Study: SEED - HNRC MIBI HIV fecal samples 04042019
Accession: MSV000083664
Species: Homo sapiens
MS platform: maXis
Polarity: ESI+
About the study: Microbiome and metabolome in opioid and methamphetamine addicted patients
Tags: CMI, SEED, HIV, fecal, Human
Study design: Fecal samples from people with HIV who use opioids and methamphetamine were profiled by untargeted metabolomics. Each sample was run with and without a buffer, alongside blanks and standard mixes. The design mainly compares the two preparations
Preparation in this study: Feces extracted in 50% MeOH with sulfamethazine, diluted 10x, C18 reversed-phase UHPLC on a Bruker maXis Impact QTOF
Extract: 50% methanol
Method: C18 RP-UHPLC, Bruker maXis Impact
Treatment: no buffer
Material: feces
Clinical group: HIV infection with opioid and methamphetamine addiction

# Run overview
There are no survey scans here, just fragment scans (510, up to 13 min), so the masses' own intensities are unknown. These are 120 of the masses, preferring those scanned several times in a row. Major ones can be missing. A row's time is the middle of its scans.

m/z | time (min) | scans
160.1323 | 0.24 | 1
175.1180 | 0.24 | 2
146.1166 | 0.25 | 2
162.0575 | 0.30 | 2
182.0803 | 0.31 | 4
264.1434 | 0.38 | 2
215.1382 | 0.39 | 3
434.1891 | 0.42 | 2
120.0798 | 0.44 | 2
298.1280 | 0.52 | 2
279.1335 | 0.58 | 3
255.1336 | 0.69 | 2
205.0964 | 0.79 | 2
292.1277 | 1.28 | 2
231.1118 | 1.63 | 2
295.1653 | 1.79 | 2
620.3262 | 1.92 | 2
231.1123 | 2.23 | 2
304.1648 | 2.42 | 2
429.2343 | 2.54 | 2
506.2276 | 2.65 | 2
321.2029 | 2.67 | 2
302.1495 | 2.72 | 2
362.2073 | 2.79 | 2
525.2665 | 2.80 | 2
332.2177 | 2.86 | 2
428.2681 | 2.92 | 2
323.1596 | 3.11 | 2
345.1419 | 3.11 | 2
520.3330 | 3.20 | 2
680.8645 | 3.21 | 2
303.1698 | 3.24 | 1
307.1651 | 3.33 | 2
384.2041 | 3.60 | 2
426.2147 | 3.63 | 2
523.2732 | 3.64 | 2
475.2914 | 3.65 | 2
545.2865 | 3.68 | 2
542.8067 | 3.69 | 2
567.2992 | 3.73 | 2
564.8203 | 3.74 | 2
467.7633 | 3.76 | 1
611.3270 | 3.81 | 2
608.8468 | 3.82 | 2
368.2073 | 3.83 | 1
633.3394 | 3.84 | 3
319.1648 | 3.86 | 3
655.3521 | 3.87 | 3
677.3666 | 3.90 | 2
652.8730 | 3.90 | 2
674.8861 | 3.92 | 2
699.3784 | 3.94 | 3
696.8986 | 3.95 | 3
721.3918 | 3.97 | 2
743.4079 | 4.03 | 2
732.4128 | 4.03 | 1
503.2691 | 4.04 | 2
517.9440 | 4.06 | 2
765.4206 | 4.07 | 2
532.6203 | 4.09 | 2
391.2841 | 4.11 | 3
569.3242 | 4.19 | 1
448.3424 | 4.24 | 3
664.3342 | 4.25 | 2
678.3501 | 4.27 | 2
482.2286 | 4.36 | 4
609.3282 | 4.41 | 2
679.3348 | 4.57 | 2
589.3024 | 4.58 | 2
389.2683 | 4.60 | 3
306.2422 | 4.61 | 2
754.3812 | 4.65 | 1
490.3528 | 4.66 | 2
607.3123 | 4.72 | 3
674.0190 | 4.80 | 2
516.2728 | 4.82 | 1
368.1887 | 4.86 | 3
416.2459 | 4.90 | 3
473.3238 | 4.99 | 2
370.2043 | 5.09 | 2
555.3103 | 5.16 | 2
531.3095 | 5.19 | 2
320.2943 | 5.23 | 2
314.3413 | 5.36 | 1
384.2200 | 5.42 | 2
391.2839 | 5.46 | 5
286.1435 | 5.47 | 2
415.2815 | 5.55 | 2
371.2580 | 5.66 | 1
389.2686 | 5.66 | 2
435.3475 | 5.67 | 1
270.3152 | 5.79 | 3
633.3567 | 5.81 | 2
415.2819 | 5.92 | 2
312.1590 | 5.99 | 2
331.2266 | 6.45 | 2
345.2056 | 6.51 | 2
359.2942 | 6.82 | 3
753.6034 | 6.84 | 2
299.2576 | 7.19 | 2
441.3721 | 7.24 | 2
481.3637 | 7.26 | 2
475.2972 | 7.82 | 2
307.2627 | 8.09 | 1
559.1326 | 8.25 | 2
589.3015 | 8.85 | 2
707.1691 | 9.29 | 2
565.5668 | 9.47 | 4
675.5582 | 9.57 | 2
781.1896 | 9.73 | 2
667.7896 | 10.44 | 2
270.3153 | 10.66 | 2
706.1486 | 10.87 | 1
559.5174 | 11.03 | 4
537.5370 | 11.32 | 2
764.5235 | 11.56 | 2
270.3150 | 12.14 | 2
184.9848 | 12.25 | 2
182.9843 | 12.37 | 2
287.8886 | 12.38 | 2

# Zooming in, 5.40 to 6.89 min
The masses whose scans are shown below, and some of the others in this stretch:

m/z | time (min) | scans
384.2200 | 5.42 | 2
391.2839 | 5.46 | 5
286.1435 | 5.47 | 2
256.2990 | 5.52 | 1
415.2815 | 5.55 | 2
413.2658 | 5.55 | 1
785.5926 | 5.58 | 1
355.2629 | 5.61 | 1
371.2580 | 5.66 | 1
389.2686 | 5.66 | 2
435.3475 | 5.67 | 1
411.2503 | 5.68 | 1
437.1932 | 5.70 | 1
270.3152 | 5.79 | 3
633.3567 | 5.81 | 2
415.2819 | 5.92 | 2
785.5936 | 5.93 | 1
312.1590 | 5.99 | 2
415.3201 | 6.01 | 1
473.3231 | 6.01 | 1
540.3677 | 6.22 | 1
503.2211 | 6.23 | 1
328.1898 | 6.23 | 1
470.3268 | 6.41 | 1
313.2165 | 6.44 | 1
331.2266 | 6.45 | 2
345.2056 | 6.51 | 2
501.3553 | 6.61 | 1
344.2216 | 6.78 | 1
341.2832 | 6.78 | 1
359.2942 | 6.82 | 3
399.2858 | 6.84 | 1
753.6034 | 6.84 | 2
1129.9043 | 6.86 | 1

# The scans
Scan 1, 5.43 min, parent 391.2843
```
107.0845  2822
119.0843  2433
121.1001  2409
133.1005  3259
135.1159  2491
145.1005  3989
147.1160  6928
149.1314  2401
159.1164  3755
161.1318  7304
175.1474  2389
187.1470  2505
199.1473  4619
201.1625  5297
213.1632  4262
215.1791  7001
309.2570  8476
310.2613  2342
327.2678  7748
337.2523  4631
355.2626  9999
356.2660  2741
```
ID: 12-Ketolithocholic acid, C24H38O4, [M+H]+, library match (level 2). SMILES CC(CCC(=O)O)C1CCC2C3CCC4CC(O)CCC4(C)C3CC(=O)C12C. Compound class: Steroids and steroid derivatives.
Fragment ions:
  107.0845: C8H11+
  119.0843: C9H11+
  121.1001: C9H13+
  133.1005: C10H13+
  135.1159: C10H15+
  145.1005: C11H13+
  147.1160: C11H15+
  149.1314: C11H17+
  159.1164: C12H15+
  161.1318: C12H17+
  175.1474: C13H19+
  187.1470: C14H19+
  199.1473: C15H19+
  201.1625: C15H21+
  213.1632: C16H21+
  215.1791: C16H23+
  309.2570: C23H33+
  327.2678: C23H35O+ (CH2O2 + H2O lost)
  355.2626: C24H35O2+ (2 H2O lost)

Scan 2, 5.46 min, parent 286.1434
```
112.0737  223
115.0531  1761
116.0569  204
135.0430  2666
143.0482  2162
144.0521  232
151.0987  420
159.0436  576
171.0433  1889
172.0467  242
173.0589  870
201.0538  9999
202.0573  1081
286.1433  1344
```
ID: Level 2: Piperine | C17H19NO3 | [M+H]+ | c1cc2c(cc1C=CC=CC(=O)N1CCCCC1)OCO2. Compound class: Alkaloids and derivatives.
Fragment ions:
  115.0531: C9H7+
  135.0430: C8H7O2+
  143.0482: C10H7O+
  159.0436: C10H7O2+
  171.0433: C11H7O2+
  173.0589: C11H9O2+ from *C=CC=Cc1ccc2c(c1)OCO2
  201.0538: C12H9O3+ from *C(=O)C=CC=Cc1ccc2c(c1)OCO2
  286.1433: C17H20NO3+ precursor

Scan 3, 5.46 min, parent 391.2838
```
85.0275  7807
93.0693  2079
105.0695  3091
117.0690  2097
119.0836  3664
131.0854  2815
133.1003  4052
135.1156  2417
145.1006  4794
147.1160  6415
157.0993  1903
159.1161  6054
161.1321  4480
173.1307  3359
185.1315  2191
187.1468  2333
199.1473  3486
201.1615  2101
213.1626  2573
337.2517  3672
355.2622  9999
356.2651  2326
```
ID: Ion formula C24H39O4+; adduct and structure open. Class: Steroids and steroid derivatives.
Fragment ions:
  85.0275: C4H5O2+
  93.0693: C7H9+
  105.0695: C8H9+
  117.0690: C9H9+
  131.0854: C10H11+
  133.1003: C10H13+
  135.1156: C10H15+
  145.1006: C11H13+
  147.1160: C11H15+
  157.0993: C12H13+
  159.1161: C12H15+
  161.1321: C12H17+
  173.1307: C13H17+
  185.1315: C14H17+
  187.1468: C14H19+
  199.1473: C15H19+
  213.1626: C16H21+
  337.2517: C24H33O+ (3 H2O lost)
  355.2622: C24H35O2+ (2 H2O lost)

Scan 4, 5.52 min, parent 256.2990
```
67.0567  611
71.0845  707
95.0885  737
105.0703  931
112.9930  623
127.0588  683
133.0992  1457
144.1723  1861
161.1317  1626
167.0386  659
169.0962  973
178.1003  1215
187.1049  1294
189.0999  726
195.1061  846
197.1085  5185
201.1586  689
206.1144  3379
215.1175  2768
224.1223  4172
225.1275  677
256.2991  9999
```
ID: Ion formula C17H38N+; adduct and structure open. A better scan would help confirm this. Some main peaks are unassigned, so the spectrum may be mixed.

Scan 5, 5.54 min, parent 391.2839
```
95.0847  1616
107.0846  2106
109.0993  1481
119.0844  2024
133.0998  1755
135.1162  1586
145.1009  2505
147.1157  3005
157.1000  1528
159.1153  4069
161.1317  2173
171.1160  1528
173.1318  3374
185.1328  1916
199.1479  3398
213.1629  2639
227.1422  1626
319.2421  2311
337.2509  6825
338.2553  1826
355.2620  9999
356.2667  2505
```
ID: Ion formula C24H39O4+; adduct and structure open. Class: Steroids and steroid derivatives.
Fragment ions:
  95.0847: C7H11+
  107.0846: C8H11+
  119.0844: C9H11+
  133.0998: C10H13+
  135.1162: C10H15+
  145.1009: C11H13+
  147.1157: C11H15+
  157.1000: C12H13+
  159.1153: C12H15+
  161.1317: C12H17+
  171.1160: C13H15+
  173.1318: C13H17+
  199.1479: C15H19+
  213.1629: C16H21+
  337.2509: C24H33O+ (3 H2O lost)
  355.2620: C24H35O2+ (2 H2O lost)

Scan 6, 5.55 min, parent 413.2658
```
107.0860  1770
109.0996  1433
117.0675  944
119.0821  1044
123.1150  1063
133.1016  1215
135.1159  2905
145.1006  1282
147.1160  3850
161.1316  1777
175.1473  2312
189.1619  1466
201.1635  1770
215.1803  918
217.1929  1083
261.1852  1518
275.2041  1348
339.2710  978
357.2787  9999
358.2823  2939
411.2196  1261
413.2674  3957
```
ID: Ion formula C24H38NaO4+; adduct and structure open. A better scan would help confirm this.

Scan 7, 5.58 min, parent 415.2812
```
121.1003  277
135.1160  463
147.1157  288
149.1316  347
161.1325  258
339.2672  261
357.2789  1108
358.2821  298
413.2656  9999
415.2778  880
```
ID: Ion formula C24H40NaO4+; adduct and structure open.

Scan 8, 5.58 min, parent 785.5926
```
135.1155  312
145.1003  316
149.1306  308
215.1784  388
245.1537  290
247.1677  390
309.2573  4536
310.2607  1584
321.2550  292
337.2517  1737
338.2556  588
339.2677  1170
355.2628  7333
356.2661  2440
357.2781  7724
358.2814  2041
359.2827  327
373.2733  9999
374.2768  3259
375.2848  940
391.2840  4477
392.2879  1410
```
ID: Best ion formula, uncertain: C48H81O8+.
Fragment ions:
  309.2573: C23H33+
  337.2517: C24H33O+
  339.2677: C24H35O+
  355.2628: C24H35O2+
  357.2781: C24H37O2+
  373.2733: C24H37O3+

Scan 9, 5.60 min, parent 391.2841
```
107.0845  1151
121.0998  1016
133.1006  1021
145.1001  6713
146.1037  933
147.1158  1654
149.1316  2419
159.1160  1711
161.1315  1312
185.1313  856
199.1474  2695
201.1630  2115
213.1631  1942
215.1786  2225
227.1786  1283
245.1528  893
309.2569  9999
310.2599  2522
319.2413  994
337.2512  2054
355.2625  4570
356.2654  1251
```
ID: [M+H]+ of 12-Ketolithocholic acid (C24H38O4); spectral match. C1CC(C(C)CCC(=O)O)C2(C)C(=O)CC3C(CCC4CC(O)CCC43C)C12. Compound class: Lipids and lipid-like molecules / Steroids and steroid derivatives.
Fragment ions:
  107.0845: C8H11+
  121.0998: C9H13+
  133.1006: C10H13+
  145.1001: C11H13+
  147.1158: C11H15+
  149.1316: C11H17+
  159.1160: C12H15+
  161.1315: C12H17+
  185.1313: C14H17+
  199.1474: C15H19+
  201.1630: C15H21+
  213.1631: C16H21+
  215.1786: C16H23+
  227.1786: C17H23+
  245.1528: C16H21O2+
  309.2569: C23H33+
  319.2413: C24H31+
  337.2512: C24H33O+ (3 H2O lost)
  355.2625: C24H35O2+ (2 H2O lost)

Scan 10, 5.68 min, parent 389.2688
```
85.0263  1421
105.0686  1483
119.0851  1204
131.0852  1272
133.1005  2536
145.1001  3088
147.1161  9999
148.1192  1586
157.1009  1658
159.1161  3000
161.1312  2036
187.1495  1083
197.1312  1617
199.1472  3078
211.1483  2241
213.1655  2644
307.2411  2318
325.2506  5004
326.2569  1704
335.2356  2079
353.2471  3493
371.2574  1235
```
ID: Ion formula C24H37O4+; adduct and structure open. Class: Steroids and steroid derivatives.
Fragment ions:
  105.0686: C8H9+
  119.0851: C9H11+
  131.0852: C10H11+
  133.1005: C10H13+
  145.1001: C11H13+
  147.1161: C11H15+
  157.1009: C12H13+
  159.1161: C12H15+
  161.1312: C12H17+
  197.1312: C15H17+
  199.1472: C15H19+
  307.2411: C23H31+
  325.2506: C23H33O+ (CH2O2 + H2O lost)
  335.2356: C24H31O+ (3 H2O lost)
  353.2471: C24H33O2+ (2 H2O lost)
  371.2574: C24H35O3+ (H2O lost)

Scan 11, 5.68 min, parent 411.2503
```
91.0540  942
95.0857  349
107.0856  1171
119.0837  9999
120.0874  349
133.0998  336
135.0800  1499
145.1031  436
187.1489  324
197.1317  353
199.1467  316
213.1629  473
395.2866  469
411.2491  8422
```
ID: Best ion formula, uncertain: C24H36NaO4+. A better scan would help confirm this.

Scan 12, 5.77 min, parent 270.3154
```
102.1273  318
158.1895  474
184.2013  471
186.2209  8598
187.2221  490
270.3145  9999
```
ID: Ion formula C18H40N+; adduct and structure open. Class: Organonitrogen compounds.
Fragment ions:
  158.1895: C10H24N+
  186.2209: C12H28N+ (C6H12 lost)
  270.3145: C18H40N+ precursor

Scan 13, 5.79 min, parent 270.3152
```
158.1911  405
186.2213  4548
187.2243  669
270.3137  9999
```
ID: Ion formula C18H40N+; adduct and structure open. Class: Organonitrogen compounds.
Fragment ions:
  186.2213: C12H28N+ (C6H12 lost)
  270.3137: C18H40N+ precursor

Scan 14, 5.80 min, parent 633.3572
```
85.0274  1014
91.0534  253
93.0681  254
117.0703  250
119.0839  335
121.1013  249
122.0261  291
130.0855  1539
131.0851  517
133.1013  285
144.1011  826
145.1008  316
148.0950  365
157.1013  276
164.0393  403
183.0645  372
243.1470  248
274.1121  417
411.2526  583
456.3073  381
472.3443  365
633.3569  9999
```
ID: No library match. No confident formula. Fragments with one fitting formula: 145.1008 C11H13+, 144.1011 C7H14NO2+, 131.0851 C10H11+, 130.0855 C6H12NO2+, 91.0534 C7H7+, 85.0274 C4H5O2+. Often a marker: 91.0534 (benzyl or tropylium); isomers are possible.

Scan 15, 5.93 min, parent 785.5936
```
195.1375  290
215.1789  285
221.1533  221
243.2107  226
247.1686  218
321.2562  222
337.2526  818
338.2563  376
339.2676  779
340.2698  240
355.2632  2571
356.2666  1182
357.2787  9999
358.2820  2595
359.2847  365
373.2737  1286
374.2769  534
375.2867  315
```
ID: Ion formula C48H81O8+; adduct and structure open. This ion alone may not settle the call.

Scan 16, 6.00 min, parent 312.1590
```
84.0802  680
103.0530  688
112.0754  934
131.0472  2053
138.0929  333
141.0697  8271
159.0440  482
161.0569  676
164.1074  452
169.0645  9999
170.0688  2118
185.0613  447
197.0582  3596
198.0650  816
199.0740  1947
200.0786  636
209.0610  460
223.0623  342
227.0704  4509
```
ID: Ion formula C19H22NO3+; adduct and structure open. Class: Benzodioxoles.
Fragment ions:
  84.0802: C5H10N+
  103.0530: C8H7+
  112.0754: C6H10NO+
  141.0697: C11H9+
  159.0440: C10H7O2+
  169.0645: C12H9O+
  197.0582: C13H9O2+
  199.0740: C13H11O2+

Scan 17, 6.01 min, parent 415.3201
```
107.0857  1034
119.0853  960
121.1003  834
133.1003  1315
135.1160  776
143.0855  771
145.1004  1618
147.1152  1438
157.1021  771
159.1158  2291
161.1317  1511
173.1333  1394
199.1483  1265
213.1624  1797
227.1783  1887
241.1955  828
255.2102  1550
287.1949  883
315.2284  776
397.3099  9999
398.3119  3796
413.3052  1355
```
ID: Ion formula C27H43O3+; adduct and structure open.

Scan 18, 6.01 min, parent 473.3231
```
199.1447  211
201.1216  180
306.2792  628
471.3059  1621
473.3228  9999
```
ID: Best ion formula, uncertain: C27H46NaO5+.

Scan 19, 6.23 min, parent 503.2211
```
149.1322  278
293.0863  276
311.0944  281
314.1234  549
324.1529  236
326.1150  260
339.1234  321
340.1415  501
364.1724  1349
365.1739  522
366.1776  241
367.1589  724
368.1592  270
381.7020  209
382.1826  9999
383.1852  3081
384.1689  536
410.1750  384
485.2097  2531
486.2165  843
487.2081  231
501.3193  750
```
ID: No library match. Formula candidates: C26H35N2O6S+, score 0.55. Assuming C26H35N2O6S+: fragments: 485.2097 C26H33N2O5S+, 382.1826 C23H28NO2S+. Losses from the precursor: H2O to 485.2097.

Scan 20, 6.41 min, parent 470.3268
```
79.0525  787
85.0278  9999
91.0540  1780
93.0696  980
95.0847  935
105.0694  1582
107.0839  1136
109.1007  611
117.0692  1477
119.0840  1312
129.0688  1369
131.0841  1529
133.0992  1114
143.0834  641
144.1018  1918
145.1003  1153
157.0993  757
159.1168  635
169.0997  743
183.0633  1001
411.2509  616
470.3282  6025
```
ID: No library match. Formula candidates: C29H44NO4+, score 0.72. Top candidate: [M+H]+ of C29H43NO4. Assuming C29H44NO4+: assigned ions: 411.2509 C26H35O4+, 183.0633 C9H11O4+, 169.0997 C13H13+, 159.1168 C12H15+, 157.0993 C12H13+, 145.1003 C11H13+, 144.1018 C7H14NO2+, 131.0841 C10H11+, 129.0688 C10H9+, 119.0840 C9H11+, 117.0692 C9H9+, 109.1007 C8H13+, 105.0694 C8H9+, 95.0847 C7H11+, 93.0696 C7H9+, 91.0540 C7H7+, 85.0278 C4H5O2+.

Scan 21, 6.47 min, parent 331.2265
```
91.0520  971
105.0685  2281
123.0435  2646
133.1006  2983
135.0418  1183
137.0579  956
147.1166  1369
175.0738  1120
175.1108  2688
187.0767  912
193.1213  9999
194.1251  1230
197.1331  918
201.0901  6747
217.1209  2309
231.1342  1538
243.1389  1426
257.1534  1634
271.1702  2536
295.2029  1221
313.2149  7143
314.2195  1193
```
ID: [M+H]+ of C21H30O3; a weak lead is 11-Hydroxy-THC, CCCCCc1cc(O)c2c(c1)OC(C)(C)C1CCC(CO)=CC21 or something close to it.
Possible structures for C21H30O3 [M+H]+ (probability):
  11-Hydroxy-THC, CCCCCc1cc(O)c2c(c1)OC(C)(C)C1CCC(CO)=CC21 (36%)
  7-Hydroxycannabidiol, C=C(C)C1CCC(CO)=CC1c1c(O)cc(CCCCC)cc1O (18%)
  8-Hydroxy-delta-9-THC, CCCCCc1cc(O)c2c(c1)OC(C)(C)C1CC(O)C(C)=CC21 (11%)
  6beta-hydroxycannabidiol, C=C(C)C1CC(O)C(C)=CC1c1c(O)cc(CCCCC)cc1O (9%)
  CCCCCc1cc(O)c2c(c1)OC(C)(C)C1CC=C(C)C(O)C21 (4%)
  none of these (22%)
Fragment ions:
  105.0685: C8H9+
  123.0435: C7H7O2+
  133.1006: C10H13+
  147.1166: C11H15+
  175.0738: C11H11O2+
  175.1108: C12H15O+
  193.1213: C12H17O2+
  201.0901: C13H13O2+
  217.1209: C14H17O2+
  295.2029: C21H27O+ (2 H2O lost)
  313.2149: C21H29O2+ (H2O lost)

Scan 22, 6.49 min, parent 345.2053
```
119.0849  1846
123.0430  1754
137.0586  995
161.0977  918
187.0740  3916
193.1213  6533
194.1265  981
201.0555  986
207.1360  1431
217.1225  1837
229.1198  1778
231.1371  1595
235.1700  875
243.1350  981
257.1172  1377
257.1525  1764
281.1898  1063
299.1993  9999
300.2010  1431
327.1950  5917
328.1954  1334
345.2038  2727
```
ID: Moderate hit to 11-Nor-9-carboxy-.DELTA.9-THC, CCCCCc1cc(O)c2c(c1)OC(C)(C)C1CCC(C(=O)O)=CC21; C21H28O4 as [M+H]+. The formula is firmer than the structure. Belongs to Benzopyrans.
Fragment ions:
  119.0849: C9H11+
  123.0430: C7H7O2+
  187.0740: C12H11O2+
  193.1213: C12H17O2+
  229.1198: C15H17O2+
  231.1371: C15H19O2+
  257.1525: C17H21O2+ (C4H8O2 lost)
  299.1993: C20H27O2+ (CH2O2 lost)
  327.1950: C21H27O3+ (H2O lost)
  345.2038: C21H29O4+ precursor

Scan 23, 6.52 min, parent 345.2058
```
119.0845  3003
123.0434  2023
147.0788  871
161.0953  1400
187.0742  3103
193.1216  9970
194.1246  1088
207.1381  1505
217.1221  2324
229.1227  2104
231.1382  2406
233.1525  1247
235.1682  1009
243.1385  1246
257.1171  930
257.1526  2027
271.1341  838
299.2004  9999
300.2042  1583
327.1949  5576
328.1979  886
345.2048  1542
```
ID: [M+H]+ of C21H28O4; best candidate, uncertain: 11-Nor-9-carboxy-.DELTA.9-THC, CCCCCc1cc(O)c2c(c1)OC(C)(C)C1CCC(C(=O)O)=CC21.
Possible structures for C21H28O4 [M+H]+ (probability):
  11-Nor-9-carboxy-.DELTA.9-THC, CCCCCc1cc(O)c2c(c1)OC(C)(C)C1CCC(C(=O)O)=CC21 (63%)
  C=C(C)C1CCC(C(=O)O)=CC1c1c(O)cc(CCCCC)cc1O (14%)
  none of these (23%)
Fragment ions:
  119.0845: C9H11+
  123.0434: C7H7O2+
  147.0788: C10H11O+
  161.0953: C11H13O+
  187.0742: C12H11O2+
  193.1216: C12H17O2+
  217.1221: C14H17O2+
  233.1525: C15H21O2+
  235.1682: C15H23O2+
  257.1526: C17H21O2+ (C4H8O2 lost)
  327.1949: C21H27O3+ (H2O lost)
  345.2048: C21H29O4+ precursor

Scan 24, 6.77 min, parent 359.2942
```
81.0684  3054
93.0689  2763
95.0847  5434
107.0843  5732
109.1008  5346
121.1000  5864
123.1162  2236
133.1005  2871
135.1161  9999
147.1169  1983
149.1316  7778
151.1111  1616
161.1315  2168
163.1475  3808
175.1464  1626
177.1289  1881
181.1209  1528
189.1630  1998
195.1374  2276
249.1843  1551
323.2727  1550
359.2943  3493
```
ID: Ion formula C24H39O2+; adduct and structure open. Class: Steroids and steroid derivatives.
Fragment ions:
  81.0684: C6H9+
  93.0689: C7H9+
  95.0847: C7H11+
  107.0843: C8H11+
  109.1008: C8H13+
  121.1000: C9H13+
  123.1162: C9H15+
  133.1005: C10H13+
  135.1161: C10H15+
  147.1169: C11H15+
  149.1316: C11H17+
  151.1111: C10H15O+
  161.1315: C12H17+
  163.1475: C12H19+
  175.1464: C13H19+
  181.1209: C11H17O2+
  189.1630: C14H21+
  195.1374: C12H19O2+
  249.1843: C16H25O2+
  323.2727: C24H35+ (2 H2O lost)
  359.2943: C24H39O2+ precursor

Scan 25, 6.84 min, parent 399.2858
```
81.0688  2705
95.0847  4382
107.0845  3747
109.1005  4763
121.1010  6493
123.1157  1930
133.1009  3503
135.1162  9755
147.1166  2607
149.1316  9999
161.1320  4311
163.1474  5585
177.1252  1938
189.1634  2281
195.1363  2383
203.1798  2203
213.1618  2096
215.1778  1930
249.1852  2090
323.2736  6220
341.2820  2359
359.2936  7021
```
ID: C24H40O3, seen as [M+Na]+. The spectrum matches Lithocholic acid, CC(CCC(=O)O)C1CCC2C3CCC4CC(O)CCC4(C)C3CCC12C (MSI level 2). Compound class: Steroids and steroid derivatives.
Fragment ions:
  95.0847: C7H11+
  107.0845: C8H11+
  109.1005: C8H13+
  121.1010: C9H13+
  123.1157: C9H15+
  133.1009: C10H13+
  135.1162: C10H15+
  147.1166: C11H15+
  149.1316: C11H17+
  161.1320: C12H17+
  163.1474: C12H19+
  189.1634: C14H21+
  195.1363: C12H19O2+
  213.1618: C16H21+
  215.1778: C16H23+
  341.2820: C24H37O+
  359.2936: C24H39O2+ (HNaO lost)

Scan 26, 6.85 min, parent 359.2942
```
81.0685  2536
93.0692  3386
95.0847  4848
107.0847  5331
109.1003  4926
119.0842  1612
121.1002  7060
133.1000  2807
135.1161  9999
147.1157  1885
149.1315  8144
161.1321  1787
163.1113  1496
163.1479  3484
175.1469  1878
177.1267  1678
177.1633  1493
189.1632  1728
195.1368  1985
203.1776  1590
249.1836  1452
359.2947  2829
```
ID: Comes out with scan 25, and together they fit one molecule, C24H40O3, as [M+Na]+ there and [M+H-H2O]+ here. That would make the ion C24H39O2+.
Fragment ions:
  81.0685: C6H9+
  93.0692: C7H9+
  95.0847: C7H11+
  107.0847: C8H11+
  109.1003: C8H13+
  119.0842: C9H11+
  121.1002: C9H13+
  133.1000: C10H13+
  135.1161: C10H15+
  147.1157: C11H15+
  149.1315: C11H17+
  161.1321: C12H17+
  163.1113: C11H15O+
  163.1479: C12H19+
  175.1469: C13H19+
  177.1267: C12H17O+
  177.1633: C13H21+
  189.1632: C14H21+
  195.1368: C12H19O2+
  203.1776: C15H23+
  249.1836: C16H25O2+
  359.2947: C24H39O2+ precursor

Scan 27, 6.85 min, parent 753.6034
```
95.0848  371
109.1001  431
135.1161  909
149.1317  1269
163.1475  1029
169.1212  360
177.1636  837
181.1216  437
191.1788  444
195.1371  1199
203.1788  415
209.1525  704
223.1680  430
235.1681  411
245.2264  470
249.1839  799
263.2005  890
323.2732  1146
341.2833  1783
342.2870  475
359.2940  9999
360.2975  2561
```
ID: Ion formula C48H81O6+; adduct and structure open. Class: Steroids and steroid derivatives.
Fragment ions:
  109.1001: C8H13+
  135.1161: C10H15+
  149.1317: C11H17+
  163.1475: C12H19+
  177.1636: C13H21+
  181.1216: C11H17O2+
  191.1788: C14H23+
  195.1371: C12H19O2+
  203.1788: C15H23+
  209.1525: C13H21O2+
  223.1680: C14H23O2+
  235.1681: C15H23O2+
  249.1839: C16H25O2+
  341.2833: C24H37O+
  359.2940: C24H39O2+

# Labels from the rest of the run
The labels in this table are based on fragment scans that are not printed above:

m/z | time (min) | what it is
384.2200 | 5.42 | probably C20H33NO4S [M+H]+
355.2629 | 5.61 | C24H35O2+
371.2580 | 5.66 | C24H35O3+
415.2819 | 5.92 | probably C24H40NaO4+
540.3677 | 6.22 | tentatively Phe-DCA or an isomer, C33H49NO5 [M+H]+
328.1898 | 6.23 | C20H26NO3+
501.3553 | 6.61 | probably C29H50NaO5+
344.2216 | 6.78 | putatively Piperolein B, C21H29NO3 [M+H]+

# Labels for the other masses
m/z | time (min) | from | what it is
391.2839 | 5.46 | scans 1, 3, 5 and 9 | putatively 12-Ketolithocholic acid, C24H38O4 [M+H]+
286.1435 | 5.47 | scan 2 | putatively Piperine, C17H19NO3 [M+H]+
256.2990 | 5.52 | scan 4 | probably C17H38N+ (the spectrum may be mixed)
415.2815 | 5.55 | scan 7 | probably C24H40NaO4+
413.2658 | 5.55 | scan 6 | probably C24H38NaO4+
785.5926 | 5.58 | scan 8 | tentatively C48H81O8+
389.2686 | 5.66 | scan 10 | C24H37O4+
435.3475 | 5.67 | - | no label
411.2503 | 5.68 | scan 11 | tentatively C24H36NaO4+
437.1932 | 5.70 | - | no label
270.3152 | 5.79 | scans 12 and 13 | C18H40N+
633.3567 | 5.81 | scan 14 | no label
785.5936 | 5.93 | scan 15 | probably C48H81O8+
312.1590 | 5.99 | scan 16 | C19H22NO3+
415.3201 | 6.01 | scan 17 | probably C27H43O3+
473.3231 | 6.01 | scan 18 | tentatively C27H46NaO5+
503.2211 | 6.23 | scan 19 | no label
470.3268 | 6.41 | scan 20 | no label
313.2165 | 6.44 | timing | probably [M+H-H2O]+ of the molecule that gives 331.2266 (tentatively 11-Hydroxy-THC or an isomer)
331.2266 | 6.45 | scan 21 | tentatively 11-Hydroxy-THC or an isomer, C21H30O3 [M+H]+
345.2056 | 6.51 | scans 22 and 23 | tentatively 11-Nor-9-carboxy-.DELTA.9-THC or an isomer, C21H28O4 [M+H]+
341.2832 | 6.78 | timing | probably [M+H-2H2O]+ of the molecule that gives 399.2858 (putatively Lithocholic acid)
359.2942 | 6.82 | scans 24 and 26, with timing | probably [M+H-H2O]+ of the molecule that gives 399.2858 (putatively Lithocholic acid)
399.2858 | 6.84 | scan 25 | putatively Lithocholic acid, C24H40O3 [M+Na]+
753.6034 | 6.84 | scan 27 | C48H81O6+
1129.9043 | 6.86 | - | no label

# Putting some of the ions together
- At 6.45 min, 2 masses probably come from one molecule, tentatively 11-Hydroxy-THC or an isomer (C21H30O3): 331.2266 [M+H]+ and 313.2165 [M+H-H2O]+.
- At 6.84 min, 3 masses probably come from one molecule, putatively Lithocholic acid (C24H40O3): 399.2858 [M+Na]+, 359.2942 [M+H-H2O]+ and 341.2832 [M+H-2H2O]+.